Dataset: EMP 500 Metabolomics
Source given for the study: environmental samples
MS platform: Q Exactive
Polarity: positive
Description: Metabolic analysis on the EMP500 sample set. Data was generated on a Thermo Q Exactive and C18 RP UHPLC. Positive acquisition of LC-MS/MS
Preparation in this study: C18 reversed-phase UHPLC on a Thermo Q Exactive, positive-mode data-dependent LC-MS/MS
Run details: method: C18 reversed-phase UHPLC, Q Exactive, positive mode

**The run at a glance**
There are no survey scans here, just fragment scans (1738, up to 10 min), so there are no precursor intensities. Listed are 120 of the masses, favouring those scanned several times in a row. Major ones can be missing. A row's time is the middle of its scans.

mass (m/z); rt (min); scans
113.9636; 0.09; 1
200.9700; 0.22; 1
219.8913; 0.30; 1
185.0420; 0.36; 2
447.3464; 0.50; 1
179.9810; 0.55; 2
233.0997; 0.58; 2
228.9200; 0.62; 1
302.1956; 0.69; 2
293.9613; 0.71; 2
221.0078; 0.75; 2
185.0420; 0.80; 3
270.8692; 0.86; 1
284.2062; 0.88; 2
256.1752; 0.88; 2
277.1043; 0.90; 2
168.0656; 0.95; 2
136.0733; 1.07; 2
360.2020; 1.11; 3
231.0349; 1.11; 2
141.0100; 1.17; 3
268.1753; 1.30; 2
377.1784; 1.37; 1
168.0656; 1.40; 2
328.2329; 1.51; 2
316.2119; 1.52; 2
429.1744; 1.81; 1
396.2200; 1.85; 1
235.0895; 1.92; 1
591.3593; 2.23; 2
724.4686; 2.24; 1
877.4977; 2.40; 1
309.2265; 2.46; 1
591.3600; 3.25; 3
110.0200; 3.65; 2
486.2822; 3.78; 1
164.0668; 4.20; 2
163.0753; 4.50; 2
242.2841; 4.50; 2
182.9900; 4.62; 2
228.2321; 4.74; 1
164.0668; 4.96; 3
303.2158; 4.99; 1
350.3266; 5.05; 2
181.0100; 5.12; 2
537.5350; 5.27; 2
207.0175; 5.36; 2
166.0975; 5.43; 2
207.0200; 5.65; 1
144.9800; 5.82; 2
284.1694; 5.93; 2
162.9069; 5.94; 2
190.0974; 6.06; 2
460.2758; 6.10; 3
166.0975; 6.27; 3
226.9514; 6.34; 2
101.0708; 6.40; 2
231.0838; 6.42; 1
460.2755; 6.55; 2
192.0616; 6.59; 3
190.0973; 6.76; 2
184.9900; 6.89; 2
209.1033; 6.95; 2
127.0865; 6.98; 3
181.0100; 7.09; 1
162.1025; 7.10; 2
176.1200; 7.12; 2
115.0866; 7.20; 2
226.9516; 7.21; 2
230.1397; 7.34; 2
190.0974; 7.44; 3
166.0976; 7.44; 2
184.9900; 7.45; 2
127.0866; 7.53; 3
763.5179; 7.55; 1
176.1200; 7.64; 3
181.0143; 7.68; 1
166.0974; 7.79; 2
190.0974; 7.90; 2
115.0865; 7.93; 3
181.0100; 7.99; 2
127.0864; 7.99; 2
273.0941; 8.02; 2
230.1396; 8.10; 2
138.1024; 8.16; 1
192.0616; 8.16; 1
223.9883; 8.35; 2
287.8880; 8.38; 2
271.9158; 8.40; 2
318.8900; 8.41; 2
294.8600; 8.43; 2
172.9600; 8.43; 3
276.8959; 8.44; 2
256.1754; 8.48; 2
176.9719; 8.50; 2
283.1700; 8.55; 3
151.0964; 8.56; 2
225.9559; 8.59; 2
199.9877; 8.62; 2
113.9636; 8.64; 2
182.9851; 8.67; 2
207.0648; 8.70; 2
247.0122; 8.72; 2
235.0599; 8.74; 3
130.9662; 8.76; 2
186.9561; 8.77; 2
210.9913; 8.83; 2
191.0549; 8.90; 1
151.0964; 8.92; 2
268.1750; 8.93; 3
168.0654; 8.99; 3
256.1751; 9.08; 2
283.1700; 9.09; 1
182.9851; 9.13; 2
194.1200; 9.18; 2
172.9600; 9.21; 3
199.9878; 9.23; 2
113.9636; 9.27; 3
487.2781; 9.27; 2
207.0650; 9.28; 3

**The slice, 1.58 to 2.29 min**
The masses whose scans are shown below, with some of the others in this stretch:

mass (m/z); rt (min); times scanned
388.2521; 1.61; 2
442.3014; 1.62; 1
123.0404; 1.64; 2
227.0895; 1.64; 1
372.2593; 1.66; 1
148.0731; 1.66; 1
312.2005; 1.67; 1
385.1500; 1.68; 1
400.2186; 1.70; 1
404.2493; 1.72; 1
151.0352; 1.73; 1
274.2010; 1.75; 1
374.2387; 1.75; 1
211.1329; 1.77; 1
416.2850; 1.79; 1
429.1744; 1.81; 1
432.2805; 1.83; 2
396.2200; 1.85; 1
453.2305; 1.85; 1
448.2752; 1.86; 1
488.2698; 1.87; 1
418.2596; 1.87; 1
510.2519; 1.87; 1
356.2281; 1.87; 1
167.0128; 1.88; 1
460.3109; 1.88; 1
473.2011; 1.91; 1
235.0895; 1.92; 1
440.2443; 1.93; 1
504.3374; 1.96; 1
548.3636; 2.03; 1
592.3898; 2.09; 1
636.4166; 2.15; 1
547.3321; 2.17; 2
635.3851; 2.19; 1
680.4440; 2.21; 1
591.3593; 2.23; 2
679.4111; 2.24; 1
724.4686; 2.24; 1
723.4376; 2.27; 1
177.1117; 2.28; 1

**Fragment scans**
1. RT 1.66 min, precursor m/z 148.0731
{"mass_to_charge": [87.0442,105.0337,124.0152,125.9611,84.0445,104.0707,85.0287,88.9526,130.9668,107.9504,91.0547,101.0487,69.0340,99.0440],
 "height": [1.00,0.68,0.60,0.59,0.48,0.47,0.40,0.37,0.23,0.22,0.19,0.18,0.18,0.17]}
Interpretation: The ion is C7H11NNaO+. Another ion of the same compound would help confirm this. Some main peaks are unassigned, so the spectrum may be mixed.

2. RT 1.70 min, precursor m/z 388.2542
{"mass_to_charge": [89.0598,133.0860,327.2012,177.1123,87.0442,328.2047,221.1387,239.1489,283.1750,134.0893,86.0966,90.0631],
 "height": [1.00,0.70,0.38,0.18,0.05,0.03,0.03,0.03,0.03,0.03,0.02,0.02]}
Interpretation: [M+NH4]+ of C16H34O9, probably Octaethylene glycol, OCCOCCOCCOCCOCCOCCOCCOCCO. Estimated probability 0.88. Class: Organooxygen compounds.
Peak assignments: 327.2012 C14H31O8+ (loss of C2H7NO); 177.1123 C8H17O4+; 89.0598 C4H9O2+; 87.0442 C4H7O2+
Possible structures for C16H34O9 [M+NH4]+ (probability): Octaethylene glycol, OCCOCCOCCOCCOCCOCCOCCOCCO, p=88%; something else, p=12%

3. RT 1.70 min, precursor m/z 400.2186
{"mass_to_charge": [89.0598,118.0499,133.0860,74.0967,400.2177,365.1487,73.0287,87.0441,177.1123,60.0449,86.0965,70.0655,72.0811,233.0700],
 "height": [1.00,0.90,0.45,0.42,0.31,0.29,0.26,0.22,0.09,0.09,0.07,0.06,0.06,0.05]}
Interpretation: Ion C17H30N5O6+, likely [M+H]+ of C17H29N5O6; structure open. Estimated probability 0.87. Class: Carboxylic acids and derivatives. A better scan would help confirm this.
Peak assignments: 400.2177 C17H30N5O6+ precursor; 177.1123 C8H17O4+; 118.0499 C4H8NO3+; 89.0598 C4H9O2+; 87.0441 C4H7O2+; 86.0965 C5H12N+; 74.0967 C4H12N+; 73.0287 C3H5O2+; 72.0811 C4H10N+; 70.0655 C4H8N+; 60.0449 C2H6NO+
Possible structures for C17H29N5O6 [M+H]+ (probability): CCCC=CC(=O)NC(CCCNC(=N)N)C(=O)NC(CCC(=O)O)C(=O)O (in silico), p=16%; something else, p=84%

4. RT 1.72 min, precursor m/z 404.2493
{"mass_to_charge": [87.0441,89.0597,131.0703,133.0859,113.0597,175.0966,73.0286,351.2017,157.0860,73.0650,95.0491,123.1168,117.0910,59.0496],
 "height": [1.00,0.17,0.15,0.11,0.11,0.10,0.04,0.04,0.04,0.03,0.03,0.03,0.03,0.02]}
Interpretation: Best ion formula, uncertain: C16H38NO10+. Another ion of the same compound would help confirm this. Estimated probability 0.86.
Peak assignments: 175.0966 C8H15O4+; 131.0703 C6H11O3+; 113.0597 C6H9O2+; 89.0597 C4H9O2+; 87.0441 C4H7O2+; 73.0286 C3H5O2+

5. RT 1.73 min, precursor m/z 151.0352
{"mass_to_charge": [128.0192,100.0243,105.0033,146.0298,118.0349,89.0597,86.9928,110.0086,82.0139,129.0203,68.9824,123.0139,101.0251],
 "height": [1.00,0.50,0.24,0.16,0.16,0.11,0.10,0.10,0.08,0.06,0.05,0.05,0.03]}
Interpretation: Probably not a sample metabolite as such: magnesium adduct ion, MgC5H7N2O2+. Estimated probability 0.79.

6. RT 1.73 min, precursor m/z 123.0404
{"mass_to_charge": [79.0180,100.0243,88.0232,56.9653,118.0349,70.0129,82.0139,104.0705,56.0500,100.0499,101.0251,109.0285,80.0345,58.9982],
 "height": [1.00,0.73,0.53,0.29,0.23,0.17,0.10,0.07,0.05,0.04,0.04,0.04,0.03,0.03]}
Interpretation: Unknown.

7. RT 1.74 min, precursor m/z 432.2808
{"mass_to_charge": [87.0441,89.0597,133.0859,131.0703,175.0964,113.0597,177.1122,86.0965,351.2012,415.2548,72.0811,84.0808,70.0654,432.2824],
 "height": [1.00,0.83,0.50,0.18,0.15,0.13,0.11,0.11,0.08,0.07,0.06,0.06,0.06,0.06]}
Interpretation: [M+NH4]+ of C18H38O10, probably Nonaethylene glycol, OCCOCCOCCOCCOCCOCCOCCOCCOCCO. Estimated probability 0.76. Class: Organooxygen compounds.
Peak assignments: 432.2824 C18H42NO10+ precursor; 415.2548 C18H39O10+ (loss of NH3); 351.2012 C16H31O8+; 177.1122 C8H17O4+; 175.0964 C8H15O4+; 131.0703 C6H11O3+; 113.0597 C6H9O2+; 89.0597 C4H9O2+; 87.0441 C4H7O2+
Possible structures for C18H38O10 [M+NH4]+ (probability): Nonaethylene glycol, OCCOCCOCCOCCOCCOCCOCCOCCOCCO, p=76%; something else, p=24%

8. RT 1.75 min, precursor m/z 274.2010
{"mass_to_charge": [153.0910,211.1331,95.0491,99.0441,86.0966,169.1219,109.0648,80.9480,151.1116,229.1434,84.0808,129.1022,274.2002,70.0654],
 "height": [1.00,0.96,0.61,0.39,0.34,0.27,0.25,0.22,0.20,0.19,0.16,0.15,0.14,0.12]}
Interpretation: Best ion formula, uncertain: C14H28NO4+. A better scan would help confirm this. Estimated probability 0.89.
Peak assignments: 274.2002 C14H28NO4+ precursor; 229.1434 C12H21O4+ (loss of C2H7N); 211.1331 C12H19O3+; 169.1219 C10H17O2+; 109.0648 C7H9O+; 99.0441 C5H7O2+; 95.0491 C6H7O+; 86.0966 C5H12N+; 84.0808 C5H10N+; 70.0654 C4H8N+

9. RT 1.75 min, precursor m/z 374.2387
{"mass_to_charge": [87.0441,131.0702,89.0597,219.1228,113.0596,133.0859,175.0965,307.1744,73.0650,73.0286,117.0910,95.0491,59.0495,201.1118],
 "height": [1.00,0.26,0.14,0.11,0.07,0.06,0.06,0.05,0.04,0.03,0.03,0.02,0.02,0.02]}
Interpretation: Best ion formula, uncertain: C15H36NO9+. Estimated probability 0.66.
Peak assignments: 307.1744 C14H27O7+; 175.0965 C8H15O4+; 131.0702 C6H11O3+; 113.0596 C6H9O2+; 89.0597 C4H9O2+; 87.0441 C4H7O2+
Possible structures for C15H32O9 [M+NH4]+ (probability): COC(O)COCCOCCOCCOCCOCCOCCO, p=41%; something else, p=59%

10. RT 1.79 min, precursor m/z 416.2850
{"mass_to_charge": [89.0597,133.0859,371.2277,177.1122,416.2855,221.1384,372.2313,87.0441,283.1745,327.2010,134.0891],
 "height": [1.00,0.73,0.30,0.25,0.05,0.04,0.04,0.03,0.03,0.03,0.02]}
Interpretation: Ion C18H42NO9+, likely [M+NH4]+ of C18H38O9; structure open. Estimated probability 0.84. Class: Organooxygen compounds.
Peak assignments: 416.2855 C18H42NO9+ precursor; 371.2277 C16H35O9+ (loss of C2H7N); 221.1384 C10H21O5+; 177.1122 C8H17O4+; 89.0597 C4H9O2+
Possible structures for C18H38O9 [M+NH4]+ (probability): 3,6,9,12,15,18,21,24-octaoxahexacosan-1-ol, CCOCCOCCOCCOCCOCCOCCOCCOCCO, p=41%; something else, p=59%

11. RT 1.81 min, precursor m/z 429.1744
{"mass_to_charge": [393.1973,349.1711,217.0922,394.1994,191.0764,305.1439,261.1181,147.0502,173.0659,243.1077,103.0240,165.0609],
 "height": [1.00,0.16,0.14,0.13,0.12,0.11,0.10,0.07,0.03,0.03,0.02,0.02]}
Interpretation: The ion is C19H26N4NaO6+. Another ion of the same compound would help confirm this. Some main peaks are unassigned, so the spectrum may be mixed.

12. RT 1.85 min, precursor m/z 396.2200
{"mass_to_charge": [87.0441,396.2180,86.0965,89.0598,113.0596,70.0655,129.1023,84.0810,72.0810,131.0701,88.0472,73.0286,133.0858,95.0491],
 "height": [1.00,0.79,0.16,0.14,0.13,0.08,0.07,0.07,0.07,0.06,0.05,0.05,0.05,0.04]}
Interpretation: Ranked ion formulas (unconfirmed): C21H34NO4S+, score 0.82. The first would be C21H33NO4S as [M+H]+. Under C21H34NO4S+: fragments: 131.0701 C6H11O3+, 113.0596 C6H9O2+, 95.0491 C6H7O+, 87.0441 C4H7O2+, 86.0965 C5H12N+, 84.0810 C5H10N+, 73.0286 C3H5O2+, 72.0810 C4H10N+, 70.0655 C4H8N+.

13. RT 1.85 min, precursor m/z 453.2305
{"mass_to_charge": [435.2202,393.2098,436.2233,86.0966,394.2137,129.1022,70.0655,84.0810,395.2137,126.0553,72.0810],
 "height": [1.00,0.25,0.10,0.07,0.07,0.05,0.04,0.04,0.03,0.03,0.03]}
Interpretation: Best ion formula, uncertain: C28H29N4O2+. A better scan would help confirm this.

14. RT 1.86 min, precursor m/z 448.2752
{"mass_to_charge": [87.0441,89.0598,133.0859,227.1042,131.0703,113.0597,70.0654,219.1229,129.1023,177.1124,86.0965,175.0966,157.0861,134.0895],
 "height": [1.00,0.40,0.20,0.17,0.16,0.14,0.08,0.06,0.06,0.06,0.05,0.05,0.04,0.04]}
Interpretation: Best ion formula, uncertain: C18H42NO11+. Estimated probability 0.66.
Peak assignments: 219.1229 C10H19O5+; 177.1124 C8H17O4+; 175.0966 C8H15O4+; 157.0861 C8H13O3+; 131.0703 C6H11O3+; 113.0597 C6H9O2+; 89.0598 C4H9O2+; 87.0441 C4H7O2+

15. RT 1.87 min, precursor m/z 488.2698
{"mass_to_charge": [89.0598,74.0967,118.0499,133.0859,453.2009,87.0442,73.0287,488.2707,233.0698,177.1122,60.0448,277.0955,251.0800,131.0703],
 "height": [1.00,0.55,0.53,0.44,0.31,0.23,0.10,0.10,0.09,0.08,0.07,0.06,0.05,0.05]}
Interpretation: Best ion formula, uncertain: C20H42NO12+. Estimated probability 0.78.
Peak assignments: 488.2707 C20H42NO12+ precursor; 177.1122 C8H17O4+; 131.0703 C6H11O3+; 118.0499 C4H8NO3+; 89.0598 C4H9O2+; 87.0442 C4H7O2+; 74.0967 C4H12N+; 73.0287 C3H5O2+; 60.0448 C2H6NO+

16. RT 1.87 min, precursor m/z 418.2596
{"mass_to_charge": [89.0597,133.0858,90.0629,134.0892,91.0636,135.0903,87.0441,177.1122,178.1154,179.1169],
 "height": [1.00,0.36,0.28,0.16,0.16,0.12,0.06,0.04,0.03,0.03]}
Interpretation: Fragments with one fitting formula: 89.0597 C4H9O2+, 87.0441 C4H7O2+. Ranked ion formulas (unconfirmed): C24H36NO5+, score 0.17.

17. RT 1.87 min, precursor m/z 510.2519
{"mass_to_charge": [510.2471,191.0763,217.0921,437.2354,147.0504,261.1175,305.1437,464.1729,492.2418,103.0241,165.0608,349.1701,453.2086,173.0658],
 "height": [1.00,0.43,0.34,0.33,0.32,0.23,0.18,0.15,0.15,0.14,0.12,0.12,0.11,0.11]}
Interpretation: Mass differences fit H2O to 492.2418.

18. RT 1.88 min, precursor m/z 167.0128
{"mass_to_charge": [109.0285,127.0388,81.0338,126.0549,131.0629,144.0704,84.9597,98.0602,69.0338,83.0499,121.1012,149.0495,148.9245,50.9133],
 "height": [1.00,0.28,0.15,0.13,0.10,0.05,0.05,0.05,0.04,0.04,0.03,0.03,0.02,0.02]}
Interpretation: Reads as inorganic or metal-containing ion. A better scan would help confirm this. Estimated probability 0.78.

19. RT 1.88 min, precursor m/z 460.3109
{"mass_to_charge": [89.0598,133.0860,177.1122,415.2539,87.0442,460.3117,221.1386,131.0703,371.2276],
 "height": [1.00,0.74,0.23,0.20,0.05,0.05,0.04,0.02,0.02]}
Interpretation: [M+NH4]+ of C20H42O10; best candidate, uncertain: PEG-10EO, CCOCCOCCOCCOCCOCCOCCOCCOCCOCCO. Estimated probability 0.55. Class: Organooxygen compounds.
Peak assignments: 460.3117 C20H46NO10+ precursor; 415.2539 C18H39O10+ (loss of C2H7N); 177.1122 C8H17O4+; 89.0598 C4H9O2+; 87.0442 C4H7O2+
Possible structures for C20H42O10 [M+NH4]+ (probability): PEG-10EO, CCOCCOCCOCCOCCOCCOCCOCCOCCOCCO, p=55%; something else, p=45%

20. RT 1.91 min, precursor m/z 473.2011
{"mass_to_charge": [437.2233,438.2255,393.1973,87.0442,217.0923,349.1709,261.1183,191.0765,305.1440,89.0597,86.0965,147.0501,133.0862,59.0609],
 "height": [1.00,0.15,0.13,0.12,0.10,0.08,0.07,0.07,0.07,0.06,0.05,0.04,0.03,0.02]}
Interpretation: Fragments with one fitting formula: 89.0597 C4H9O2+, 87.0442 C4H7O2+, 86.0965 C5H12N+.

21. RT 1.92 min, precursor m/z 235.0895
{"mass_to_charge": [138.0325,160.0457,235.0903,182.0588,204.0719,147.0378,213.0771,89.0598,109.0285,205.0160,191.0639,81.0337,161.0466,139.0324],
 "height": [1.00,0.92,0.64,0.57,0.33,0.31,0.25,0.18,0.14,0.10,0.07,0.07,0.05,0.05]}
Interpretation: Fragments with one fitting formula: 81.0337 C5H5O+.

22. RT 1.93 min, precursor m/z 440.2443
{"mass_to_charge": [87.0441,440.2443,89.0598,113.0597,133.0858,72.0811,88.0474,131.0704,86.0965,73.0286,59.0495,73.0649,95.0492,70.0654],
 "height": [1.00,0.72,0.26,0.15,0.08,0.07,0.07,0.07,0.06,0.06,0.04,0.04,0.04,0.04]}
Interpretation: Fragments with one fitting formula: 131.0704 C6H11O3+, 113.0597 C6H9O2+, 89.0598 C4H9O2+, 87.0441 C4H7O2+, 86.0965 C5H12N+, 73.0286 C3H5O2+, 72.0811 C4H10N+. Ranked ion formulas (unconfirmed): C26H34NO5+, score 0.20.

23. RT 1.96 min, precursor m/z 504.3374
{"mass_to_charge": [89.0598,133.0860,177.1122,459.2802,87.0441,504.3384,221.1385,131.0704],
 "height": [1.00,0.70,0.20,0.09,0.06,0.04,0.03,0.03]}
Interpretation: [M+NH4]+ of C22H46O11; best candidate, uncertain: CCOCCOCCOCCOCCOCCOCCOCCOCCOCCOCCO. Estimated probability 0.64. Class: Organooxygen compounds.
Peak assignments: 504.3384 C22H50NO11+ precursor; 459.2802 C20H43O11+ (loss of C2H7N); 177.1122 C8H17O4+; 89.0598 C4H9O2+; 87.0441 C4H7O2+
Possible structures for C22H46O11 [M+NH4]+ (probability): CCOCCOCCOCCOCCOCCOCCOCCOCCOCCOCCO, p=64%; OCCOCCOCCOCCOCCCCOCCOCCOCCOCCOCCO, p=3%; something else, p=33%

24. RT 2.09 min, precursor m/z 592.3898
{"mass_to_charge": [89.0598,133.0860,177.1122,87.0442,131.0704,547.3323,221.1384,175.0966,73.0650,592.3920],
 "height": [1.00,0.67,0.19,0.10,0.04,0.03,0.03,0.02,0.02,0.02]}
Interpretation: Ion C26H58NO13+, likely [M+NH4]+ of C26H54O13; structure open. Estimated probability 0.77. Class: Organooxygen compounds.
Peak assignments: 592.3920 C26H58NO13+ precursor; 177.1122 C8H17O4+; 89.0598 C4H9O2+; 87.0442 C4H7O2+
Possible structures for C26H54O13 [M+NH4]+ (probability): CCOCCOCCOCCOCCOCCOCCOCCOCCOCCOCCOCCOCCO, p=43%; OCCOCCOCCOCCOCCOCCCCOCCOCCOCCOCCOCCOCCO, p=5%; something else, p=52%

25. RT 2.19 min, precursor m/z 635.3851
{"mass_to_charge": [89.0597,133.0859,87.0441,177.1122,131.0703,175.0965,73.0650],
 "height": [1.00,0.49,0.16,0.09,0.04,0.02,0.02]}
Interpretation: [M+H]+ of C28H58O15, probably HO-PEG14-OH, OCCOCCOCCOCCOCCOCCOCCOCCOCCOCCOCCOCCOCCOCCO. Estimated probability 0.83. Class: Organooxygen compounds.
Peak assignments: 177.1122 C8H17O4+; 89.0597 C4H9O2+; 87.0441 C4H7O2+
Possible structures for C28H58O15 [M+H]+ (probability): HO-PEG14-OH, OCCOCCOCCOCCOCCOCCOCCOCCOCCOCCOCCOCCOCCOCCO, p=83%; something else, p=17%

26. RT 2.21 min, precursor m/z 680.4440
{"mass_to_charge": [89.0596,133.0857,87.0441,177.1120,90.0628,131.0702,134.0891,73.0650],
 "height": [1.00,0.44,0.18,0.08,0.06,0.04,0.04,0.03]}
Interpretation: Ion C30H66NO15+, likely [M+NH4]+ of C30H62O15; structure open. Estimated probability 0.87. Class: Organooxygen compounds.
Peak assignments: 177.1120 C8H17O4+; 89.0596 C4H9O2+; 87.0441 C4H7O2+
Possible structures for C30H62O15 [M+NH4]+ (probability): CCOCCOCCOCCOCCOCCOCCOCCOCCOCCOCCOCCOCCOCCOCCO, p=43%; OCCOCCOCCOCCOCCOCCOCCCCOCCOCCOCCOCCOCCOCCOCCO, p=17%; something else, p=40%

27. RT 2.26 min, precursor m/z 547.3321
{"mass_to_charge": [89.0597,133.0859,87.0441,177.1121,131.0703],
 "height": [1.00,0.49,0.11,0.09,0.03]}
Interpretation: [M+H]+ of C24H50O13, probably dodecaethylene glycol, OCCOCCOCCOCCOCCOCCOCCOCCOCCOCCOCCOCCO. Estimated probability 0.84. Class: Organooxygen compounds.
Peak assignments: 177.1121 C8H17O4+; 89.0597 C4H9O2+; 87.0441 C4H7O2+
Possible structures for C24H50O13 [M+H]+ (probability): dodecaethylene glycol, OCCOCCOCCOCCOCCOCCOCCOCCOCCOCCOCCOCCO, p=84%; something else, p=16%

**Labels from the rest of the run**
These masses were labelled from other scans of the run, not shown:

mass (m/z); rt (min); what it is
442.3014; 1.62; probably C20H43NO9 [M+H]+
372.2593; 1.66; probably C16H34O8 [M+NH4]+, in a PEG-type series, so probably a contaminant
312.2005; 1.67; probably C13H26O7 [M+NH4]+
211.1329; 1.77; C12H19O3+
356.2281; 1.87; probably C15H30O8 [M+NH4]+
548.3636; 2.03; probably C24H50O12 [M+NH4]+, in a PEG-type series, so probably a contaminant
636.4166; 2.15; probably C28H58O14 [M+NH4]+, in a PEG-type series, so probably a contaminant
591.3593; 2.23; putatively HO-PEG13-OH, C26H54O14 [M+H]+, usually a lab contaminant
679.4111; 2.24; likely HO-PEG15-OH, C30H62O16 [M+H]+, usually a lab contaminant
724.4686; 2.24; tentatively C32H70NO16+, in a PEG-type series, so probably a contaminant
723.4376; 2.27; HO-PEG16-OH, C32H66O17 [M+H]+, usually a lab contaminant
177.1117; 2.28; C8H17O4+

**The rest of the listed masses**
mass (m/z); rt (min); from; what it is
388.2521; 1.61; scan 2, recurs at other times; likely Octaethylene glycol, C16H34O9 [M+NH4]+, usually a lab contaminant (perhaps background, or a peak's tail)
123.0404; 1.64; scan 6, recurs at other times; unassigned (perhaps background, or a peak's tail)
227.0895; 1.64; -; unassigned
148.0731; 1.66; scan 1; probably C7H11NNaO+ (the spectrum may be mixed)
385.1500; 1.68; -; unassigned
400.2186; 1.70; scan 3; probably C17H29N5O6 [M+H]+
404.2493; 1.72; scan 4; tentatively C16H38NO10+
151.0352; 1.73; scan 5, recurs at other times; probably a magnesium adduct ion (perhaps background, or a peak's tail)
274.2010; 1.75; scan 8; tentatively C14H28NO4+
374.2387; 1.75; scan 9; tentatively C15H36NO9+
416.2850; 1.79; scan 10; probably C18H38O9 [M+NH4]+, in a PEG-type series, so probably a contaminant
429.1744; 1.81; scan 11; probably C19H26N4NaO6+ (the spectrum may be mixed)
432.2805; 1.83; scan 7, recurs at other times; likely Nonaethylene glycol, C18H38O10 [M+NH4]+, usually a lab contaminant (perhaps background, or a peak's tail)
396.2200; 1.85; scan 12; unassigned
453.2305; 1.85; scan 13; tentatively C28H29N4O2+
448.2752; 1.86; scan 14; tentatively C18H42NO11+
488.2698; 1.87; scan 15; tentatively C20H42NO12+
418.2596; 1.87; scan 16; unassigned
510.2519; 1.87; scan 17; unassigned
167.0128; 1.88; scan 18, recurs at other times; probably an inorganic or metal-containing ion (perhaps background, or a peak's tail)
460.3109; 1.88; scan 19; tentatively PEG-10EO, C20H42O10 [M+NH4]+, usually a lab contaminant
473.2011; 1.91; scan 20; unassigned
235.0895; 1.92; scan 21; unassigned
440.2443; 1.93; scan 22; unassigned
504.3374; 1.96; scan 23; tentatively CCOCCOCCOCCOCCOCCOCCOCCOCCOCCOCCO, C22H46O11 [M+NH4]+, usually a lab contaminant
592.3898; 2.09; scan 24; probably C26H54O13 [M+NH4]+, in a PEG-type series, so probably a contaminant
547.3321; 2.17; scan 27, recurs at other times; likely dodecaethylene glycol, C24H50O13 [M+H]+, usually a lab contaminant (perhaps background, or a peak's tail)
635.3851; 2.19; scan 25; likely HO-PEG14-OH, C28H58O15 [M+H]+, usually a lab contaminant
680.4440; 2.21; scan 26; probably C30H62O15 [M+NH4]+, in a PEG-type series, so probably a contaminant